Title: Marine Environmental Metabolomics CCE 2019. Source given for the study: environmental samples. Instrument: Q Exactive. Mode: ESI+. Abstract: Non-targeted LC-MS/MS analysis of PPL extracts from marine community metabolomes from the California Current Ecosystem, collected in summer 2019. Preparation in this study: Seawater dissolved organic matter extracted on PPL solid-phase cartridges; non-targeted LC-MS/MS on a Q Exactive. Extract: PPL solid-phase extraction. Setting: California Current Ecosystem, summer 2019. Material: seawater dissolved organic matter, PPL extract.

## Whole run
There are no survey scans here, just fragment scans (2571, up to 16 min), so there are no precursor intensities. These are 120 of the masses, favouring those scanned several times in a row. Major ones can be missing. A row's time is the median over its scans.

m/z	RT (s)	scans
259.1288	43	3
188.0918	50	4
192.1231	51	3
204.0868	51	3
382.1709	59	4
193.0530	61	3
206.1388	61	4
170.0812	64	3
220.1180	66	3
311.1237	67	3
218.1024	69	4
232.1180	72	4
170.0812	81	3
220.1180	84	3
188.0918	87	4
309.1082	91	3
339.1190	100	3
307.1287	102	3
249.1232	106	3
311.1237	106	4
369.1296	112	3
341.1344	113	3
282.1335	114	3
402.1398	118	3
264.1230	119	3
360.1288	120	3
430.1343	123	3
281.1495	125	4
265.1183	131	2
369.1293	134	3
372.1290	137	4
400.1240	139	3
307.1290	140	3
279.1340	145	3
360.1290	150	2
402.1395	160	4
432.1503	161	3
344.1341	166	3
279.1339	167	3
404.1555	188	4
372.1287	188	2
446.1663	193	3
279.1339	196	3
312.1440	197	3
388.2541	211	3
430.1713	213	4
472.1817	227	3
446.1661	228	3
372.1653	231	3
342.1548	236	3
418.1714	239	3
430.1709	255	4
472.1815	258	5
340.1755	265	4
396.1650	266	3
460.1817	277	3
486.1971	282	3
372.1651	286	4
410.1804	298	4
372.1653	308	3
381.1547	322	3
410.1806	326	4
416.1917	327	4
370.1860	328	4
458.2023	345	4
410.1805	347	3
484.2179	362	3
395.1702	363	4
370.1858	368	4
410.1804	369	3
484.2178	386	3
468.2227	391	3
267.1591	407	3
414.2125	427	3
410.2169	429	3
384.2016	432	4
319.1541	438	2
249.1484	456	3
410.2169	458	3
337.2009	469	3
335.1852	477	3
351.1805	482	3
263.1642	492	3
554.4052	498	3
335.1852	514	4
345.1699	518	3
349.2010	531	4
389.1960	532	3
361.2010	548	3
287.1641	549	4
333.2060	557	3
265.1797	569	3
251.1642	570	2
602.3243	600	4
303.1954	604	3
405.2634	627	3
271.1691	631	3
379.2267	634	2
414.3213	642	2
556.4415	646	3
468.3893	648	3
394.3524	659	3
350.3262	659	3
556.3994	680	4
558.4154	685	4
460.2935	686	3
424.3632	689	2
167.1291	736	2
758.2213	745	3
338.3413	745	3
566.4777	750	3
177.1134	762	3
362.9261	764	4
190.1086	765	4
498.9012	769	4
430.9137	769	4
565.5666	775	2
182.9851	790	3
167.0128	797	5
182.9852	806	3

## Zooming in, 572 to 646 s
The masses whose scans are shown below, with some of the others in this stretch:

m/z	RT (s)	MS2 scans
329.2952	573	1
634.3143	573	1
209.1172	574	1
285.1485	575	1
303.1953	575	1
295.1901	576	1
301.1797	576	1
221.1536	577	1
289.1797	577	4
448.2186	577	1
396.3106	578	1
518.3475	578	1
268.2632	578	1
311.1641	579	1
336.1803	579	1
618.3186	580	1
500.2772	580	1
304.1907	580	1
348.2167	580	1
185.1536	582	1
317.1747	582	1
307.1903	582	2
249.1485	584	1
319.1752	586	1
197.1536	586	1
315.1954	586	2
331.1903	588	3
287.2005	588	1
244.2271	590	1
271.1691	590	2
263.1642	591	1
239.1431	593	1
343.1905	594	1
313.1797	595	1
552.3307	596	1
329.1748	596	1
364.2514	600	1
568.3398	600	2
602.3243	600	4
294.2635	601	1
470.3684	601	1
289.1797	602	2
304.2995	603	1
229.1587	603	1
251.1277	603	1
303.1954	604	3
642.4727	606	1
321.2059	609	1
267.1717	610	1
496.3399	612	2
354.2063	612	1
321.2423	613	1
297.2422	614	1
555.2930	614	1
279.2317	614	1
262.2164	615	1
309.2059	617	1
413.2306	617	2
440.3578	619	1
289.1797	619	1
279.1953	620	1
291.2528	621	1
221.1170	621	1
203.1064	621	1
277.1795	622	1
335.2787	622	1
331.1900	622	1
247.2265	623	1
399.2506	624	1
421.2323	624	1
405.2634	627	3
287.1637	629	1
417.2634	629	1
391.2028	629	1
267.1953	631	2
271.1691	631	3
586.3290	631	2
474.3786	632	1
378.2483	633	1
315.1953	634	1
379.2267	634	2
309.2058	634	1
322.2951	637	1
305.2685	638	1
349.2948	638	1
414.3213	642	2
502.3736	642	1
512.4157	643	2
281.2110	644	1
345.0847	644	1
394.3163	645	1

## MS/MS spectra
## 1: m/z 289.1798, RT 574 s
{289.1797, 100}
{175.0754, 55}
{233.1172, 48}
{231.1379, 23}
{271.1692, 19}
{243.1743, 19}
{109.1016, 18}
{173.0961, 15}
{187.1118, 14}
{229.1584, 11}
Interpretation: The ion is C18H25O3+. Estimated probability 1.00. Likely class: Prenol lipids.
Annotated peaks: 289.1797 C18H25O3+ (precursor) | 271.1692 C18H23O2+ (loss of H2O) | 243.1743 C17H23O+ (loss of CH2O2) | 233.1172 C14H17O3+ (loss of C4H8) | 231.1379 C15H19O2+ (loss of C3H6O) | 229.1584 C16H21O+ (loss of C2H4O2) | 187.1118 C13H15O+ | 175.0754 C11H11O2+ | 173.0961 C12H13O+ | 109.1016 C8H13+

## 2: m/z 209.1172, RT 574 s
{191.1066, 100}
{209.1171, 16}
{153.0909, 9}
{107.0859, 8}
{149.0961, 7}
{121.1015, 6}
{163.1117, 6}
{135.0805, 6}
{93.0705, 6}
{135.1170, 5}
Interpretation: Ion C12H17O3+, likely [M+H]+ of C12H16O3; structure open. Estimated probability 0.95.
Annotated peaks: 209.1171 C12H17O3+ (precursor) | 191.1066 C12H15O2+ (loss of H2O) | 163.1117 C11H15O+ (loss of CH2O2) | 153.0909 C9H13O2+ (loss of C3H4O) | 149.0961 C10H13O+ (loss of C2H4O2) | 135.1170 C10H15+ (loss of C2H2O3) | 135.0805 C9H11O+ (loss of C3H6O2) | 121.1015 C9H13+ (loss of C3H4O3) | 107.0859 C8H11+ | 93.0705 C7H9+

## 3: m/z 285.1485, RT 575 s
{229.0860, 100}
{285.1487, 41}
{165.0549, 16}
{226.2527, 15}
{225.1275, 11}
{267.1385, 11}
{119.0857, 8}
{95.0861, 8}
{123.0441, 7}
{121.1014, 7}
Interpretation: The ion is C18H21O3+. Estimated probability 1.00.
Annotated peaks: 285.1487 C18H21O3+ (precursor) | 267.1385 C18H19O2+ (loss of H2O) | 229.0860 C14H13O3+ (loss of C4H8) | 225.1275 C16H17O+ (loss of C2H4O2) | 165.0549 C9H9O3+ | 123.0441 C7H7O2+ | 121.1014 C9H13+ | 119.0857 C9H11+ | 95.0861 C7H11+

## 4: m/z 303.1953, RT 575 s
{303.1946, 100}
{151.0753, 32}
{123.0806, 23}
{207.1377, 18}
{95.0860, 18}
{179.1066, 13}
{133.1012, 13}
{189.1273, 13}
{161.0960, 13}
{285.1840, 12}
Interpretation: The ion is C19H27O3+. Estimated probability 1.00.
Annotated peaks: 303.1946 C19H27O3+ (precursor) | 207.1377 C13H19O2+ (loss of C6H8O) | 189.1273 C13H17O+ | 179.1066 C11H15O2+ | 161.0960 C11H13O+ | 151.0753 C9H11O2+ | 123.0806 C8H11O+ | 95.0860 C7H11+

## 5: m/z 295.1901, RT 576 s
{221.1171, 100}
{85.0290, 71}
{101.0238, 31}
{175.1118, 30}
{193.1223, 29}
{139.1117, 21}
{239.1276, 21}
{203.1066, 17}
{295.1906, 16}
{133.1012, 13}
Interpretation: Ion C17H27O4+, likely [M+H]+ of C17H26O4; structure open. Estimated probability 0.86.
Annotated peaks: 295.1906 C17H27O4+ (precursor) | 239.1276 C13H19O4+ (loss of C4H8) | 221.1171 C13H17O3+ (loss of C4H10O) | 193.1223 C12H17O2+ | 175.1118 C12H15O+ | 139.1117 C9H15O+ | 101.0238 C4H5O3+ | 85.0290 C4H5O2+

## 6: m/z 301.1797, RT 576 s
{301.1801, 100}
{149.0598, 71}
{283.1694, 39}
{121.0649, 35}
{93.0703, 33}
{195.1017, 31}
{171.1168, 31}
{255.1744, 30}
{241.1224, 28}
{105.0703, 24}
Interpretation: The ion is C19H25O3+. Estimated probability 1.00.
Annotated peaks: 301.1801 C19H25O3+ (precursor) | 283.1694 C19H23O2+ (loss of H2O) | 255.1744 C18H23O+ (loss of CH2O2) | 241.1224 C16H17O2+ (loss of C3H8O) | 195.1017 C11H15O3+ | 171.1168 C13H15+ | 149.0598 C9H9O2+ | 121.0649 C8H9O+ | 105.0703 C8H9+ | 93.0703 C7H9+

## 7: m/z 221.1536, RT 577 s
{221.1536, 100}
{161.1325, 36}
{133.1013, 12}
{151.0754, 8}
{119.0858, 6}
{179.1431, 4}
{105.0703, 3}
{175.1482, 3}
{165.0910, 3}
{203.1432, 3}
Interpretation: The ion is C14H21O2+. Estimated probability 1.00.
Annotated peaks: 221.1536 C14H21O2+ (precursor) | 203.1432 C14H19O+ (loss of H2O) | 179.1431 C12H19O+ (loss of C2H2O) | 175.1482 C13H19+ (loss of CH2O2) | 165.0910 C10H13O2+ (loss of C4H8) | 161.1325 C12H17+ (loss of C2H4O2) | 151.0754 C9H11O2+ (loss of C5H10) | 119.0858 C9H11+ | 105.0703 C8H9+

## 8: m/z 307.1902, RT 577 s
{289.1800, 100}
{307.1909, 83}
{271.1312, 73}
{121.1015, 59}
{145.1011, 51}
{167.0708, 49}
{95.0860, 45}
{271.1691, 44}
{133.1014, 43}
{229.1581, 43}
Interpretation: The ion is C18H27O4+. Estimated probability 1.00.
Annotated peaks: 307.1909 C18H27O4+ (precursor) | 289.1800 C18H25O3+ (loss of H2O) | 271.1691 C18H23O2+ (loss of 2 H2O) | 167.0708 C9H11O3+ | 121.1015 C9H13+ | 95.0860 C7H11+

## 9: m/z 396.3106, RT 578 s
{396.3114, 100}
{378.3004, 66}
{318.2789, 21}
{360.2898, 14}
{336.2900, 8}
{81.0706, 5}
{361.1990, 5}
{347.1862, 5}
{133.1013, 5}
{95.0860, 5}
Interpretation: The ion is C23H42NO4+. Estimated probability 1.00.
Annotated peaks: 396.3114 C23H42NO4+ (precursor) | 378.3004 C23H40NO3+ (loss of H2O) | 360.2898 C23H38NO2+ (loss of 2 H2O) | 336.2900 C21H38NO2+ (loss of C2H4O2) | 318.2789 C21H36NO+ (loss of C2H6O3) | 95.0860 C7H11+ | 81.0706 C6H9+

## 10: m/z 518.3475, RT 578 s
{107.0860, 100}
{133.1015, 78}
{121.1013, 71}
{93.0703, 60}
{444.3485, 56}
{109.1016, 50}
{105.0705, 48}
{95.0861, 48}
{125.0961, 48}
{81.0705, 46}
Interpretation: The ion is C30H48NO6+. Estimated probability 1.00.
Annotated peaks: 444.3485 C28H46NO3+ (loss of C2H2O3) | 125.0961 C8H13O+ | 121.1013 C9H13+ | 109.1016 C8H13+ | 107.0860 C8H11+ | 105.0705 C8H9+ | 95.0861 C7H11+ | 93.0703 C7H9+ | 81.0705 C6H9+

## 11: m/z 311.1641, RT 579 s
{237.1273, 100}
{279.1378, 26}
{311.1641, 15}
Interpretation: The ion is C20H23O3+. Estimated probability 1.00.
Annotated peaks: 311.1641 C20H23O3+ (precursor) | 279.1378 C19H19O2+ (loss of CH4O) | 237.1273 C17H17O+ (loss of C3H6O2)

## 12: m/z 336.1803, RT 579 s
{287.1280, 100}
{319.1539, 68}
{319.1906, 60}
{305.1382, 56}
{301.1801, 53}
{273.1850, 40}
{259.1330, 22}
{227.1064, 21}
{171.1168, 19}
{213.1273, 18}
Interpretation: Ion C18H26NO5+, likely [M+NH4]+ of C18H22O5; structure open. Estimated probability 0.95.
Annotated peaks: 319.1539 C18H23O5+ (loss of NH3) | 305.1382 C17H21O5+ (loss of CH5N) | 287.1280 C17H19O4+ | 259.1330 C16H19O3+ (loss of C2H7NO2) | 227.1064 C15H15O2+ | 213.1273 C15H17O+ | 171.1168 C13H15+

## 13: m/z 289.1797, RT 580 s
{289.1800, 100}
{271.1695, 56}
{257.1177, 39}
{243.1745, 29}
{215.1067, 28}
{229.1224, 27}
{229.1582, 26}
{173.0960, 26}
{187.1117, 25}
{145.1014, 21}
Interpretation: The ion is C18H25O3+. Estimated probability 0.99.
Annotated peaks: 289.1800 C18H25O3+ (precursor) | 271.1695 C18H23O2+ (loss of H2O) | 243.1745 C17H23O+ (loss of CH2O2) | 229.1224 C15H17O2+ (loss of C3H8O) | 215.1067 C14H15O2+ (loss of C4H10O) | 187.1117 C13H15O+ | 173.0960 C12H13O+
Possible structures for C18H24O3 [M+H]+ (probability): CC(=O)C=CC=C(C)C=CC1=C(C)C(=O)C(O)CC1(C)C 19% | CC1C=C2C3C(CCC2(C)C)OC(=O)C32CCC(=O)C12C 4% | other 77%

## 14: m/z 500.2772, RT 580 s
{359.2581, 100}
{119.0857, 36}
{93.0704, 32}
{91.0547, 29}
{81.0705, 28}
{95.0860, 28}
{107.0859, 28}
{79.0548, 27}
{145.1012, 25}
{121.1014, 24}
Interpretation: lysophosphatidylethanolamine; LPE 20:5; C25H42NO7P; [M+H]+.
Annotated peaks: 359.2581 C23H35O3+ | 121.1014 C9H13+ | 119.0857 C9H11+ | 107.0859 C8H11+ | 95.0860 C7H11+ | 93.0704 C7H9+ | 91.0547 C7H7+ | 81.0705 C6H9+ | 79.0548 C6H7+

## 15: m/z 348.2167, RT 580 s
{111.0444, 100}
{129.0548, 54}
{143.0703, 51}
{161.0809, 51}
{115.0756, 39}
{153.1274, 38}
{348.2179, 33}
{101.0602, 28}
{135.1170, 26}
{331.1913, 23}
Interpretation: The ion is C20H30NO4+. Estimated probability 0.99.
Annotated peaks: 348.2179 C20H30NO4+ (precursor) | 331.1913 C20H27O4+ (loss of NH3) | 161.0809 C7H13O4+ | 153.1274 C10H17O+ | 143.0703 C7H11O3+ | 135.1170 C10H15+ | 129.0548 C6H9O3+ | 115.0756 C6H11O2+ | 111.0444 C6H7O2+ | 101.0602 C5H9O2+

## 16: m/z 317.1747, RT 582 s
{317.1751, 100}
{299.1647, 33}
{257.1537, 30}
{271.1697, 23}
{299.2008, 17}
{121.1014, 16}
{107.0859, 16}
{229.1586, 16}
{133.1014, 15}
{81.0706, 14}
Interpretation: The ion is C19H25O4+. Estimated probability 1.00.
Annotated peaks: 317.1751 C19H25O4+ (precursor) | 299.1647 C19H23O3+ (loss of H2O) | 271.1697 C18H23O2+ (loss of CH2O2) | 257.1537 C17H21O2+ (loss of C2H4O2) | 229.1586 C16H21O+ (loss of C3H4O3) | 121.1014 C9H13+ | 107.0859 C8H11+ | 81.0706 C6H9+

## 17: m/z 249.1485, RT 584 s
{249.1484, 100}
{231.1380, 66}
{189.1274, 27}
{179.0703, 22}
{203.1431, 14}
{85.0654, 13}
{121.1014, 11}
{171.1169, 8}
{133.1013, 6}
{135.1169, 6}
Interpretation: The ion is C15H21O3+. Estimated probability 1.00.
Annotated peaks: 249.1484 C15H21O3+ (precursor) | 231.1380 C15H19O2+ (loss of H2O) | 203.1431 C14H19O+ (loss of CH2O2) | 189.1274 C13H17O+ (loss of C2H4O2) | 179.0703 C10H11O3+ (loss of C5H10) | 171.1169 C13H15+ (loss of C2H6O3) | 135.1169 C10H15+ | 121.1014 C9H13+ | 85.0654 C5H9O+

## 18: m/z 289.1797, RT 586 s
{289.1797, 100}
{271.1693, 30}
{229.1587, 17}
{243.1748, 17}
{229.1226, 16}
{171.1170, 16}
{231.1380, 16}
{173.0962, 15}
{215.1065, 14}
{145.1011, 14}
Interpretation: The ion is C18H25O3+. Estimated probability 1.00.
Annotated peaks: 289.1797 C18H25O3+ (precursor) | 271.1693 C18H23O2+ (loss of H2O) | 243.1748 C17H23O+ (loss of CH2O2) | 231.1380 C15H19O2+ (loss of C3H6O) | 229.1587 C16H21O+ (loss of C2H4O2) | 229.1226 C15H17O2+ (loss of C3H8O) | 215.1065 C14H15O2+ (loss of C4H10O) | 173.0962 C12H13O+ | 171.1170 C13H15+

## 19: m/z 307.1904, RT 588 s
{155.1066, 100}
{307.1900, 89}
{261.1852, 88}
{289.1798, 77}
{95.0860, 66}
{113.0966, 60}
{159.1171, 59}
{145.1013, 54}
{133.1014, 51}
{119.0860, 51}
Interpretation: The ion is C18H27O4+. Estimated probability 0.99.
Annotated peaks: 307.1900 C18H27O4+ (precursor) | 289.1798 C18H25O3+ (loss of H2O) | 261.1852 C17H25O2+ (loss of CH2O2) | 159.1171 C12H15+ | 155.1066 C9H15O2+ | 119.0860 C9H11+ | 113.0966 C7H13O+ | 95.0860 C7H11+

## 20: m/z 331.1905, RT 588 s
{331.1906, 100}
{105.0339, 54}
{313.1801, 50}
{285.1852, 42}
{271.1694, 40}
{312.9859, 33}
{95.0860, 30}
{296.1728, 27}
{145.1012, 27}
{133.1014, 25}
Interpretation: The ion is C20H27O4+. Estimated probability 1.00.
Annotated peaks: 331.1906 C20H27O4+ (precursor) | 313.1801 C20H25O3+ (loss of H2O) | 285.1852 C19H25O2+ (loss of CH2O2) | 271.1694 C18H23O2+ (loss of C2H4O2) | 105.0339 C7H5O+ | 95.0860 C7H11+

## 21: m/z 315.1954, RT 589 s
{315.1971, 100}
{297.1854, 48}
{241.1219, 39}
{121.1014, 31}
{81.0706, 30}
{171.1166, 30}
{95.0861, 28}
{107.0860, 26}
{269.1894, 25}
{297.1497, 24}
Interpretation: The ion is C20H27O3+. Estimated probability 1.00.
Annotated peaks: 315.1971 C20H27O3+ (precursor) | 297.1854 C20H25O2+ (loss of H2O) | 171.1166 C13H15+ | 121.1014 C9H13+ | 107.0860 C8H11+ | 95.0861 C7H11+ | 81.0706 C6H9+

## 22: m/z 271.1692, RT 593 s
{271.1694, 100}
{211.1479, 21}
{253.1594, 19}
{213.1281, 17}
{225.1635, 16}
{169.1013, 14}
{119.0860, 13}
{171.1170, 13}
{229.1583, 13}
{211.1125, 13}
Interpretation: The ion is C18H23O2+. Estimated probability 1.00.
Annotated peaks: 271.1694 C18H23O2+ (precursor) | 253.1594 C18H21O+ (loss of H2O) | 229.1583 C16H21O+ (loss of C2H2O) | 225.1635 C17H21+ (loss of CH2O2) | 213.1281 C15H17O+ (loss of C3H6O) | 211.1479 C16H19+ (loss of C2H4O2) | 211.1125 C15H15O+ (loss of C3H8O) | 171.1170 C13H15+ | 169.1013 C13H13+ | 119.0860 C9H11+

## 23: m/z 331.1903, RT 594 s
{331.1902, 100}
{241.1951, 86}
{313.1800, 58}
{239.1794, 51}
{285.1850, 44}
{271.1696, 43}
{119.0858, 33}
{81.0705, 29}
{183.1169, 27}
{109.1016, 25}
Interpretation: The ion is C20H27O4+. Estimated probability 1.00.
Annotated peaks: 331.1902 C20H27O4+ (precursor) | 313.1800 C20H25O3+ (loss of H2O) | 285.1850 C19H25O2+ (loss of CH2O2) | 271.1696 C18H23O2+ (loss of C2H4O2) | 241.1951 C18H25+ (loss of C2H2O4) | 239.1794 C18H23+ (loss of C2H4O4) | 183.1169 C14H15+ | 119.0858 C9H11+ | 109.1016 C8H13+ | 81.0705 C6H9+

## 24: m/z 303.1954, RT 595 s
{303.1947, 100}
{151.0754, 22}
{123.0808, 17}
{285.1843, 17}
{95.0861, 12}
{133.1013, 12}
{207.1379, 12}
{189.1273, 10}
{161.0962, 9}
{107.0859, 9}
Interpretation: The ion is C19H27O3+. Estimated probability 1.00.
Annotated peaks: 303.1947 C19H27O3+ (precursor) | 207.1379 C13H19O2+ (loss of C6H8O) | 189.1273 C13H17O+ | 161.0962 C11H13O+ | 151.0754 C9H11O2+ | 123.0808 C8H11O+ | 107.0859 C8H11+ | 95.0861 C7H11+

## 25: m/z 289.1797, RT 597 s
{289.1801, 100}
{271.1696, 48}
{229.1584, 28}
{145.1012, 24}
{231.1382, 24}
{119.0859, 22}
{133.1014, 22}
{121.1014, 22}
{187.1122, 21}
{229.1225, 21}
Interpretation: The ion is C18H25O3+. Estimated probability 0.97.
Annotated peaks: 289.1801 C18H25O3+ (precursor) | 271.1696 C18H23O2+ (loss of H2O) | 231.1382 C15H19O2+ (loss of C3H6O) | 229.1584 C16H21O+ (loss of C2H4O2) | 229.1225 C15H17O2+ (loss of C3H8O) | 187.1122 C13H15O+ | 121.1014 C9H13+ | 119.0859 C9H11+

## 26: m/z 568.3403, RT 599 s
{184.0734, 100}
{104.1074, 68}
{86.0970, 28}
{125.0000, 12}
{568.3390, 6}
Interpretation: LPC 22:6, C30H50NO7P, [M+H]+; lysophosphatidylcholine by its class-specific fragments.
Annotated peaks: 568.3390 C30H51NO7P+ (precursor) | 184.0734 C5H15NO4P+ | 125.0000 C2H6O4P+ | 104.1074 C5H14NO+ | 86.0970 C5H12N+

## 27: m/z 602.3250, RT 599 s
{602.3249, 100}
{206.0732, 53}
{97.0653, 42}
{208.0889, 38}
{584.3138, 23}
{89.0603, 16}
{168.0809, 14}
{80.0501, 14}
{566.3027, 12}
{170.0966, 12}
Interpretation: Ion C33H49NO7P+; neutral C33H48NO7P, RDBE 11; structure open.
Annotated peaks: 602.3249 C33H49NO7P+ (precursor) | 584.3138 C33H47NO6P+ (loss of H2O) | 566.3027 C33H45NO5P+ (loss of 2 H2O) | 170.0966 C12H12N+ | 168.0809 C12H10N+ | 97.0653 C6H9O+ | 80.0501 C5H6N+

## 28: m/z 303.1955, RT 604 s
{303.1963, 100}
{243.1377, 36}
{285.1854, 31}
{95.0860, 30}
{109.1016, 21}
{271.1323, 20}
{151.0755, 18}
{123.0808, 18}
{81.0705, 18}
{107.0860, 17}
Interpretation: The ion is C19H27O3+. Estimated probability 1.00.
Annotated peaks: 303.1963 C19H27O3+ (precursor) | 285.1854 C19H25O2+ (loss of H2O) | 243.1377 C16H19O2+ (loss of C3H8O) | 151.0755 C9H11O2+ | 123.0808 C8H11O+ | 109.1016 C8H13+ | 107.0860 C8H11+ | 95.0860 C7H11+ | 81.0705 C6H9+

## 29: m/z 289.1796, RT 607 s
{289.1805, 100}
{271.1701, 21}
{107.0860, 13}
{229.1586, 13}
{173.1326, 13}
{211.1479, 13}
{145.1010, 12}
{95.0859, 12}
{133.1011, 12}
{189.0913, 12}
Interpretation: The ion is C18H25O3+. Estimated probability 0.98.
Annotated peaks: 289.1805 C18H25O3+ (precursor) | 271.1701 C18H23O2+ (loss of H2O) | 229.1586 C16H21O+ (loss of C2H4O2) | 211.1479 C16H19+ (loss of C2H6O3) | 189.0913 C12H13O2+ | 173.1326 C13H17+ | 107.0860 C8H11+ | 95.0859 C7H11+

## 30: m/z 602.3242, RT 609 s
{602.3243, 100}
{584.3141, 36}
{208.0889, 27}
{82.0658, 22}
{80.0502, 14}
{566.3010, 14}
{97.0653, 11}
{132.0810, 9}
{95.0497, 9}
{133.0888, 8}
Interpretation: Level 4: C33H40FN7O3 | [M+H]+.
Annotated peaks: 602.3243 C33H41FN7O3+ (precursor) | 584.3141 C33H39FN7O2+ (loss of H2O) | 566.3010 C33H38N6O3+• | 208.0889 C10H11FN3O+ | 132.0810 C9H10N+ | 97.0653 C6H9O+ | 82.0658 C5H8N+

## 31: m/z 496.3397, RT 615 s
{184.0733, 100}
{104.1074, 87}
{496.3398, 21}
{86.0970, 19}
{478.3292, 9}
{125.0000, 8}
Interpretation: Lipid: LPC 16:0 (C24H50NO7P, [M+H]+).
Annotated peaks: 496.3398 C24H51NO7P+ (precursor) | 478.3292 C24H49NO6P+ (loss of H2O) | 184.0733 C5H15NO4P+ | 125.0000 C2H6O4P+ | 104.1074 C5H14NO+ | 86.0970 C5H12N+

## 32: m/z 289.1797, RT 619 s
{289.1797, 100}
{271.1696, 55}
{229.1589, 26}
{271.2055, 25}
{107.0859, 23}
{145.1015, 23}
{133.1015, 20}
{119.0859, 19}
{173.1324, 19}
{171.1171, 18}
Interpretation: The ion is C18H25O3+. Estimated probability 1.00.
Annotated peaks: 289.1797 C18H25O3+ (precursor) | 271.1696 C18H23O2+ (loss of H2O) | 229.1589 C16H21O+ (loss of C2H4O2) | 173.1324 C13H17+ | 171.1171 C13H15+ | 119.0859 C9H11+ | 107.0859 C8H11+

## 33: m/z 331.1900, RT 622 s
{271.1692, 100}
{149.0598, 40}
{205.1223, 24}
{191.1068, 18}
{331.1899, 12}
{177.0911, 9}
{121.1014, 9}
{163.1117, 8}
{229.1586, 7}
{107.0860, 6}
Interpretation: The ion is C20H27O4+. Estimated probability 1.00.
Annotated peaks: 331.1899 C20H27O4+ (precursor) | 271.1692 C18H23O2+ (loss of C2H4O2) | 229.1586 C16H21O+ | 205.1223 C13H17O2+ | 191.1068 C12H15O2+ | 177.0911 C11H13O2+ | 163.1117 C11H15O+ | 149.0598 C9H9O2+ | 121.1014 C9H13+ | 107.0860 C8H11+

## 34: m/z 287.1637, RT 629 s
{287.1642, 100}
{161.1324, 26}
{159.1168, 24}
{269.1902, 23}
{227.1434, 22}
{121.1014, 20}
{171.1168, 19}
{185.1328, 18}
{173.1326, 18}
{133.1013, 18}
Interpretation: The ion is C18H23O3+. Estimated probability 1.00.
Annotated peaks: 287.1642 C18H23O3+ (precursor) | 227.1434 C16H19O+ (loss of C2H4O2) | 185.1328 C14H17+ | 173.1326 C13H17+ | 171.1168 C13H15+ | 161.1324 C12H17+ | 159.1168 C12H15+ | 121.1014 C9H13+

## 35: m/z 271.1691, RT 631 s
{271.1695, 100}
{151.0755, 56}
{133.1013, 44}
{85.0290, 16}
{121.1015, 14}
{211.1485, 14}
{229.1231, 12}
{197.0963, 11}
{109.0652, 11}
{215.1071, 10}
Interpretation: The ion is C18H23O2+. Estimated probability 1.00.
Annotated peaks: 271.1695 C18H23O2+ (precursor) | 229.1231 C15H17O2+ (loss of C3H6) | 215.1071 C14H15O2+ (loss of C4H8) | 211.1485 C16H19+ (loss of C2H4O2) | 197.0963 C14H13O+ (loss of C4H10O) | 151.0755 C9H11O2+ | 121.1015 C9H13+ | 109.0652 C7H9O+ | 85.0290 C4H5O2+

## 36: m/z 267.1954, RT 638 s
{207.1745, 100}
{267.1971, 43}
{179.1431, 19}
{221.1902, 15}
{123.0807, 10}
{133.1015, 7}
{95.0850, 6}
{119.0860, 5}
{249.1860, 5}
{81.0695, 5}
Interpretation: The ion is C16H27O3+. Estimated probability 1.00.
Annotated peaks: 267.1971 C16H27O3+ (precursor) | 249.1860 C16H25O2+ (loss of H2O) | 221.1902 C15H25O+ (loss of CH2O2) | 207.1745 C14H23O+ (loss of C2H4O2) | 179.1431 C12H19O+ (loss of C4H8O2) | 123.0807 C8H11O+ | 119.0860 C9H11+ | 95.0850 C7H11+ | 81.0695 C6H9+

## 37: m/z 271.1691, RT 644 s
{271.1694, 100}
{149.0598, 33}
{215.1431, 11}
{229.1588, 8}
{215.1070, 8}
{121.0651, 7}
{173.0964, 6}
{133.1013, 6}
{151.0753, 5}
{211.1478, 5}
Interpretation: The ion is C18H23O2+. Estimated probability 1.00.
Annotated peaks: 271.1694 C18H23O2+ (precursor) | 229.1588 C16H21O+ (loss of C2H2O) | 215.1431 C15H19O+ (loss of C3H4O) | 215.1070 C14H15O2+ (loss of C4H8) | 211.1478 C16H19+ (loss of C2H4O2) | 173.0964 C12H13O+ (loss of C6H10O) | 151.0753 C9H11O2+ | 149.0598 C9H9O2+ | 121.0651 C8H9O+

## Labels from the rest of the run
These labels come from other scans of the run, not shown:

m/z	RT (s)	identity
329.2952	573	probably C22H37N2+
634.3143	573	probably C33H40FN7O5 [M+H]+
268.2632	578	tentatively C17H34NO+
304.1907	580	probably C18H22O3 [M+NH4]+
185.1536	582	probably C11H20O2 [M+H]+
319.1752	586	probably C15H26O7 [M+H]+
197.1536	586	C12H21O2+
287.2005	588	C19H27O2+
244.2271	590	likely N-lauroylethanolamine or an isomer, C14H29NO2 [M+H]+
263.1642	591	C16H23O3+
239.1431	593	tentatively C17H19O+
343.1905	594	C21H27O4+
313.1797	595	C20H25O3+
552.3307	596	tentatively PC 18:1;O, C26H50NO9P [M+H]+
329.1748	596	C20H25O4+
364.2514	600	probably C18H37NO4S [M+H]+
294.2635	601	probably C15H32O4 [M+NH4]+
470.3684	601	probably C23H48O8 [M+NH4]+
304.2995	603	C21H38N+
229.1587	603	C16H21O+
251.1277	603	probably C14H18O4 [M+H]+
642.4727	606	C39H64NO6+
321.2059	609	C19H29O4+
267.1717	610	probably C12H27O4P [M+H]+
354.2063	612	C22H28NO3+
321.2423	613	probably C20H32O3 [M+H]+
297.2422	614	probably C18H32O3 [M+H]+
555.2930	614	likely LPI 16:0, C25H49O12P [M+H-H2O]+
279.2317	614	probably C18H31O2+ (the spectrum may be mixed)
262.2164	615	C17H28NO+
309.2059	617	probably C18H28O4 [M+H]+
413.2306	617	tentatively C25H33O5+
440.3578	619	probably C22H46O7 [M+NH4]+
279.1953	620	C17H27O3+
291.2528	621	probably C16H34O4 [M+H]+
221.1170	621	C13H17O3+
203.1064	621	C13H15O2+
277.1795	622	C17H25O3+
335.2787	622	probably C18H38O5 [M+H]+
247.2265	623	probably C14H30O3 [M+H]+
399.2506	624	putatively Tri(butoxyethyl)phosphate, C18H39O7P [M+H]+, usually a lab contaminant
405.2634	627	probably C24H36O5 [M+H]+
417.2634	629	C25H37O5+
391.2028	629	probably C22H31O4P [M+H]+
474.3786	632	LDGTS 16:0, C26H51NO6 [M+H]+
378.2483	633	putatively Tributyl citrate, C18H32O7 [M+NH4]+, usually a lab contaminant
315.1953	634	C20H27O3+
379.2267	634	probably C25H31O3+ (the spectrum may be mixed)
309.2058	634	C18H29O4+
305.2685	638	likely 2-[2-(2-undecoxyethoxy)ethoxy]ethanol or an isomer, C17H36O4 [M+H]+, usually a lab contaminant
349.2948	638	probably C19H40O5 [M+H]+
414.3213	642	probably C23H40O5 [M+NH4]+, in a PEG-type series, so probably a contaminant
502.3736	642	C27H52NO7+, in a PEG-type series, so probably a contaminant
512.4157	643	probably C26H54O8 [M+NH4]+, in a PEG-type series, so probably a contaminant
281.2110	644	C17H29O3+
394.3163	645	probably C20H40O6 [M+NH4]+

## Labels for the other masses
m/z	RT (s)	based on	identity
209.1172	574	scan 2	probably C12H16O3 [M+H]+
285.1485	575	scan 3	C18H21O3+
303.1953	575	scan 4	C19H27O3+
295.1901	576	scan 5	probably C17H26O4 [M+H]+
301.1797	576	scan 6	C19H25O3+
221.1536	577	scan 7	C14H21O2+
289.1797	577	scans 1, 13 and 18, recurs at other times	C18H25O3+ (perhaps background, or a peak's tail)
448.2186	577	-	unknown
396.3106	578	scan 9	C23H42NO4+
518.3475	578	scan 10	C30H48NO6+
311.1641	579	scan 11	C20H23O3+
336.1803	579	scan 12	probably C18H22O5 [M+NH4]+
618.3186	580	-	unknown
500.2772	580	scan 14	LPE 20:5, C25H42NO7P [M+H]+
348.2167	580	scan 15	C20H30NO4+
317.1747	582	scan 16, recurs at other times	C19H25O4+ (perhaps background, or a peak's tail)
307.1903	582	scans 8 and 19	C18H27O4+
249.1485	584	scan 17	C15H21O3+
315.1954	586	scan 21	C20H27O3+
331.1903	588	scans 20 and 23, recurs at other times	C20H27O4+ (perhaps background, or a peak's tail)
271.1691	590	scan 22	C18H23O2+
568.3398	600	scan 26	LPC 22:6, C30H50NO7P [M+H]+
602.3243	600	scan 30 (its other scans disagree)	probably C33H40FN7O3 [M+H]+
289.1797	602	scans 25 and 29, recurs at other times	C18H25O3+ (perhaps background, or a peak's tail)
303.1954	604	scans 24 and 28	C19H27O3+
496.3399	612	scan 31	LPC 16:0, C24H50NO7P [M+H]+
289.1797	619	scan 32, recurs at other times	C18H25O3+ (perhaps background, or a peak's tail)
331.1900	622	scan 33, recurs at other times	C20H27O4+ (perhaps background, or a peak's tail)
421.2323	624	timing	probably [M+Na]+ of the molecule that gives 399.2506 (putatively Tri(butoxyethyl)phosphate), usually a lab contaminant
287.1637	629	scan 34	C18H23O3+
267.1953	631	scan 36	C16H27O3+
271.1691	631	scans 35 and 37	C18H23O2+
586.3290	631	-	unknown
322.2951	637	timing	probably [M+NH4]+ of the molecule that gives 305.2685 (likely 2-[2-(2-undecoxyethoxy)ethoxy]ethanol or an isomer), usually a lab contaminant
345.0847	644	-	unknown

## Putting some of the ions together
- At 624 s, 2 masses probably come from one molecule, putatively Tri(butoxyethyl)phosphate (C18H39O7P), usually a lab contaminant: 399.2506 [M+H]+ and 421.2323 [M+Na]+.
- At 638 s, 2 masses probably come from one molecule, likely 2-[2-(2-undecoxyethoxy)ethoxy]ethanol or an isomer (C17H36O4), usually a lab contaminant: 305.2685 [M+H]+ and 322.2951 [M+NH4]+.